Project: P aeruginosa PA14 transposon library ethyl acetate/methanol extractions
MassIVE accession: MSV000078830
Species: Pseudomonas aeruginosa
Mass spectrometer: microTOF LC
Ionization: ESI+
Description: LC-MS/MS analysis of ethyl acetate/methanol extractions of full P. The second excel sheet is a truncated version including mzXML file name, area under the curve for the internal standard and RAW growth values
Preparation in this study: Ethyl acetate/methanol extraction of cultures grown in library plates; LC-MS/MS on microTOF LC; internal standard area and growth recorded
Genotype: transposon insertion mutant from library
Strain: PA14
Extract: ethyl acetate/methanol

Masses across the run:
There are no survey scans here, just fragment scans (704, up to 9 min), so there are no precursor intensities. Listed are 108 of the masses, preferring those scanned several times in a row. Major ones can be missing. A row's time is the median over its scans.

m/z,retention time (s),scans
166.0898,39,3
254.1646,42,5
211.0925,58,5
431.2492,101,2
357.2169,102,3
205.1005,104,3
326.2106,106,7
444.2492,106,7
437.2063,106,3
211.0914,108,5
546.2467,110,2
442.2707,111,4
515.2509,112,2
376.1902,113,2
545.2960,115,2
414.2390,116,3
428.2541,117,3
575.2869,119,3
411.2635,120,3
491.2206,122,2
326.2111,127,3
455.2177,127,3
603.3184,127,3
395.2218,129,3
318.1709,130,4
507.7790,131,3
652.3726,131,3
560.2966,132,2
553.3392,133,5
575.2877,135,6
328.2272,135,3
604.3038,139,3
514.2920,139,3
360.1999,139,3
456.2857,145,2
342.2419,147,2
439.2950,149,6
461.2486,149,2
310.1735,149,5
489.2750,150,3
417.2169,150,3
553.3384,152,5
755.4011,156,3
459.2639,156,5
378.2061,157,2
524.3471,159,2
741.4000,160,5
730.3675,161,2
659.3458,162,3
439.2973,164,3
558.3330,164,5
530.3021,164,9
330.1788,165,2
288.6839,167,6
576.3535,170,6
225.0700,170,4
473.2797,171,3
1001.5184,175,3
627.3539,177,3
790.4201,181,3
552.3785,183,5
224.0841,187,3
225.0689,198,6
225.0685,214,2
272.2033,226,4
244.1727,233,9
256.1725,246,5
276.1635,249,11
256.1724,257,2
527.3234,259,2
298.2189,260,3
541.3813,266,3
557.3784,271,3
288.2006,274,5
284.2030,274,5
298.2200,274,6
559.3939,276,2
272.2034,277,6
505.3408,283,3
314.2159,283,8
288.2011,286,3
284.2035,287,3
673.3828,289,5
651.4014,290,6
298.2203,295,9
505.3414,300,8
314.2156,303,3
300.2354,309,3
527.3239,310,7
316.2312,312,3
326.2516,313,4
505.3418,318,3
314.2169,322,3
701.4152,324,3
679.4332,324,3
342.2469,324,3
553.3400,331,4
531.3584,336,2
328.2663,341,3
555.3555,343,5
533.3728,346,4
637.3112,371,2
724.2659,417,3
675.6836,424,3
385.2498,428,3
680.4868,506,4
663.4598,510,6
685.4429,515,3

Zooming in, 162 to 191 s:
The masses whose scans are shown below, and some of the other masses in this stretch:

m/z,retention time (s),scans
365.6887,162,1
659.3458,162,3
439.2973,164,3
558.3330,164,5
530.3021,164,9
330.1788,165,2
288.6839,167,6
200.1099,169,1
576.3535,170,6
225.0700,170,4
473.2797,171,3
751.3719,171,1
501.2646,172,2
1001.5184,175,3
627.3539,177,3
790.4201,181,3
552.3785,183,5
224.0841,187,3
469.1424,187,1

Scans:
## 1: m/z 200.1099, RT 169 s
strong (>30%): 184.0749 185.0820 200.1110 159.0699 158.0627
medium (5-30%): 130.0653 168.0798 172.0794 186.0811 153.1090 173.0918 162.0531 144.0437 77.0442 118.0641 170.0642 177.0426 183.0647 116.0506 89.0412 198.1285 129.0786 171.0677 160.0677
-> Reads as calcium adduct ion (CaC9H20O2+). (p = 0.57)

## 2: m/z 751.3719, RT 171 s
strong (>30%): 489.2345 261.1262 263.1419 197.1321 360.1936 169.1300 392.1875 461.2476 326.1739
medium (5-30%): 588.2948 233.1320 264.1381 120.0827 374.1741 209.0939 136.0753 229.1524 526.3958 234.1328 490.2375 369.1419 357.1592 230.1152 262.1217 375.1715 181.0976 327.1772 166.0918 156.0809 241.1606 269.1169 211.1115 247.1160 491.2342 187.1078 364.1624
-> Tentatively CC(C)C(NC(=O)C1CCCN1C(=O)C(N)Cc1ccc(O)cc1)C(=O)NC(CCC(=O)O)C(=O)N1CCCC1C(=O)NC(Cc1ccccc1)C(=O)O or a related isomer (C38H50N6O10, [M+H]+). A better scan would help confirm this. (p = 0.52).
Peaks: 136.0753 C8H10NO+; 156.0809 C11H10N+; 181.0976 C9H13N2O2+; 187.1078 C8H15N2O3+; 197.1321 C15H17+; 211.1115 C15H15O+; 229.1524 C11H21N2O3+; 233.1320 C18H17+; 264.1381 C18H18NO+; 526.3958 C34H48N5+

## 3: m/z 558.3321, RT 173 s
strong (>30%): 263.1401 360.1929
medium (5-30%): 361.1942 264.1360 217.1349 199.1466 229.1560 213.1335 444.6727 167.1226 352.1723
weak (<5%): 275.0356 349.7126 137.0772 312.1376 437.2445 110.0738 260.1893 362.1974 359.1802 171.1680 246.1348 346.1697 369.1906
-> Likely CC(C)C(N)C(=O)NC(C(=O)N1CCCC1C(=O)N1CCCC1C(=O)NC(Cc1ccccc1)C(=O)O)C(C)C or a close isomer (C29H43N5O6, [M+H]+). (p = 0.74). Likely class: Polypeptides. A better scan would help confirm this.
Peaks: 199.1466 C15H19+; 213.1335 C9H17N4O2+; 217.1349 C13H17N2O+; 260.1893 C14H22N5+; 312.1376 C17H18N3O3+; 346.1697 C13H24N5O6+; 352.1723 C18H26NO6+; 360.1929 C19H26N3O4+ loss of C10H18N2O2; 369.1906 C20H25N4O3+ loss of C9H19NO3

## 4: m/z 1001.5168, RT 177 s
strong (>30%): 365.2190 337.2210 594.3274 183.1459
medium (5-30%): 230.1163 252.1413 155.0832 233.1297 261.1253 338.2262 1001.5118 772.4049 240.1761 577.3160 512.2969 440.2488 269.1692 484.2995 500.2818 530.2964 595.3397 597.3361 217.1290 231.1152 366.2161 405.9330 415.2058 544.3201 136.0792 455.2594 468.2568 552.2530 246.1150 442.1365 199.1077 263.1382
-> Ion C50H69N10O12+, likely [M+H]+ of C50H68N10O12; structure open. (p = 0.85). Likely class: Carboxylic acids and derivatives. A better scan would help confirm this.
Peaks: 155.0832 C7H11N2O2+; 199.1077 C9H15N2O3+; 1001.5118 C50H69N10O12+ (precursor)
Possible structures for C50H68N10O12 [M+H]+ (probability): CCC(C)C(NC(=O)C1CCCN1C(=O)CNC(=O)C1CCCN1C(=O)C(Cc1ccccc1)NC(=O)C1CCCN1C(=O)C(N)Cc1ccc(O)cc1)C(=O)N1CCCC1C(=O)NC(CC(N)=O)C(=O)O, p=31%; other, p=69%

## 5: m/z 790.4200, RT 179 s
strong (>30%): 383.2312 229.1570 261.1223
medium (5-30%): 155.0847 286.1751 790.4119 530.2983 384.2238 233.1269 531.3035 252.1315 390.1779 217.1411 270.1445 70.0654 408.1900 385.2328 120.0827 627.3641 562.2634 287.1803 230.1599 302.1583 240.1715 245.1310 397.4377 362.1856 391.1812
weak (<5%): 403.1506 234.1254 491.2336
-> Ion C41H56N7O9+, likely [M+H]+ of C41H55N7O9; structure open. A better scan would help confirm this. (p = 0.77).
Peaks: 70.0654 C4H8N+; 155.0847 C12H11+; 240.1715 C12H22N3O2+; 790.4119 C41H56N7O9+ (precursor)
Possible structures for C41H55N7O9 [M+H]+ (probability): CCC(C)C(NC(=O)C1CCCN1C(=O)CNC(=O)C1CCCN1C(=O)C(Cc1ccccc1)NC(=O)C1CCCN1C(=O)C(N)Cc1ccc(O)cc1)C(=O)O, p=44%; other, p=56%

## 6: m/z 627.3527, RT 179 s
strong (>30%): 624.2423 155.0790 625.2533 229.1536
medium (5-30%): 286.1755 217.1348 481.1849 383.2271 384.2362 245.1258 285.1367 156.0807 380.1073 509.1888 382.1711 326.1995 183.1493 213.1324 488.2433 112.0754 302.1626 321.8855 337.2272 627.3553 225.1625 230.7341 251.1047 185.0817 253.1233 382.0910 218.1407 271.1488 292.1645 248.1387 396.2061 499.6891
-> Tentative composition C32H47N6O7+. A better scan would help confirm this. (p = 0.69).
Peaks: 112.0754 C6H10NO+; 183.1493 C10H19N2O+; 217.1348 C13H17N2O+; 225.1625 C17H21+; 229.1536 C11H21N2O3+; 248.1387 C13H18N3O2+; 286.1755 C13H24N3O4+; 382.0910 C20H16NO7+; 382.1711 C16H24N5O6+; 627.3553 C32H47N6O7+ (precursor)
Possible structures for C32H46N6O7 [M+H]+ (probability): Isoleucine, L-prolyl-phenylalanyl-prolylglycyl-prolyl-, CCC(C)C(NC(=O)C1CCCN1C(=O)CNC(=O)C1CCCN1C(=O)C(Cc1ccccc1)NC(=O)C1CCCN1)C(=O)O, p=25%; other, p=75%

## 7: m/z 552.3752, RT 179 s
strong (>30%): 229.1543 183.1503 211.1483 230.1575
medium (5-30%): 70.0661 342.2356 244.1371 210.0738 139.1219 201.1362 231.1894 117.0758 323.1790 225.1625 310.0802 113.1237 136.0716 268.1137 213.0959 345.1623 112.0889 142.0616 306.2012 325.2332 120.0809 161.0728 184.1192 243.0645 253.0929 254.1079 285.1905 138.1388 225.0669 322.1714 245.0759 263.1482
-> Tentative composition C28H50N5O6+. (p = 0.58).
Peaks: 70.0661 C4H8N+; 120.0809 C8H10N+; 136.0716 C3H10N3O3+; 139.1219 C8H15N2+; 142.0616 C5H8N3O2+; 161.0728 C9H9N2O+; 183.1503 C10H19N2O+; 184.1192 C7H14N5O+; 211.1483 C16H19+; 225.0669 C13H9N2O2+; 225.1625 C17H21+; 229.1543 C11H21N2O3+; 245.0759 C9H13N2O6+; 253.0929 C10H13N4O4+; 254.1079 C6H16N5O6+; 268.1137 C20H14N+; 285.1905 C13H25N4O3+; 306.2012 C13H28N3O5+; 322.1714 C11H24N5O6+; 325.2332 C14H33N2O6+
Possible structures for C28H49N5O6 [M+H]+ (probability): CCC(C)C(N)C(=O)N1CCCC1C(=O)NC(C(=O)N1CCCC1C(=O)NC(C(=O)O)C(C)CC)C(C)CC (in silico), p=15%; other, p=85%

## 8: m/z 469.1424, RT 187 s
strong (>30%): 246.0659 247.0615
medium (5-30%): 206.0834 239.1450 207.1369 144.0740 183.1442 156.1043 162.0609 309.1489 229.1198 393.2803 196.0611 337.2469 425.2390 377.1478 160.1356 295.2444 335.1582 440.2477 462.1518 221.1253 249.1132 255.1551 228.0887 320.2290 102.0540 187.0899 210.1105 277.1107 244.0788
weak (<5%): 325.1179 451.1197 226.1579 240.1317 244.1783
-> [2M+Na]+ of C13H9N3O, probably phenazine-1-carboxamide, NC(=O)c1cccc2nc3ccccc3nc12. (p = 0.84). Likely class: Diazanaphthalenes. This ion alone may not settle the call.
Peaks: 102.0540 C4H8NO2+; 228.0887 C11H10N5O+; 277.1107 C16H13N4O+ loss of C10H5N2NaO

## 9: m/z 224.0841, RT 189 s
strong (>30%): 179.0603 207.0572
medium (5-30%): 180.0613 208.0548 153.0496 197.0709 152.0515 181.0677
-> Comes out with scan 8, and together they fit one molecule, C13H9N3O, as [2M+Na]+ there and [M+H]+ here. Best structure, with high confidence: phenazine-1-carboxamide, NC(=O)c1cccc2nc3ccccc3nc12 (C13H9N3O, [M+H]+). (p = 0.92). Likely class: Diazanaphthalenes.
Peaks: 179.0603 C12H7N2+ loss of CH3NO; 197.0709 C12H9N2O+ loss of HCN; 207.0572 C13H7N2O+ loss of NH3
Possible structures for C13H9N3O [M+H]+ (probability): phenazine-1-carboxamide, NC(=O)c1cccc2nc3ccccc3nc12, p=92%; other, p=8%

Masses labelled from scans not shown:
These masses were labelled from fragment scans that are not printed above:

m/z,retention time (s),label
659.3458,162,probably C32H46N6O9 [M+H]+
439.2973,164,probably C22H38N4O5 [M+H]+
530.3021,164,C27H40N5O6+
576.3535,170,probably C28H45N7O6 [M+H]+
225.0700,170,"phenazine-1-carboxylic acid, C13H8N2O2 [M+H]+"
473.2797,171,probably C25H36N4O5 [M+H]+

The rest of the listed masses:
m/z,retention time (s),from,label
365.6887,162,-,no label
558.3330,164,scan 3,"likely CC(C)C(N)C(=O)NC(C(=O)N1CCCC1C(=O)N1CCCC1C(=O)NC(Cc1ccccc1)C(=O)O)C(C)C or an isomer, C29H43N5O6 [M+H]+"
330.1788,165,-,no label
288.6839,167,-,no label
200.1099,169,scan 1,probably a calcium adduct ion
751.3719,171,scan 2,"tentatively CC(C)C(NC(=O)C1CCCN1C(=O)C(N)Cc1ccc(O)cc1)C(=O)NC(CCC(=O)O)C(=O)N1CCCC1C(=O)NC(Cc1ccccc1)C(=O)O or an isomer, C38H50N6O10 [M+H]+"
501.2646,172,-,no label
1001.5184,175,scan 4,probably C50H68N10O12 [M+H]+
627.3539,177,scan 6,tentatively C32H47N6O7+
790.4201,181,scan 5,probably C41H55N7O9 [M+H]+
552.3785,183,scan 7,tentatively C28H50N5O6+
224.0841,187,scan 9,"phenazine-1-carboxamide, C13H9N3O [M+H]+"
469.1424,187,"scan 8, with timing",probably [2M+Na]+ of the molecule that gives 224.0841 (phenazine-1-carboxamide)

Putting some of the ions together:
- At 187 s, 2 masses probably come from one molecule, phenazine-1-carboxamide (C13H9N3O): 224.0841 [M+H]+ and 469.1424 [2M+Na]+.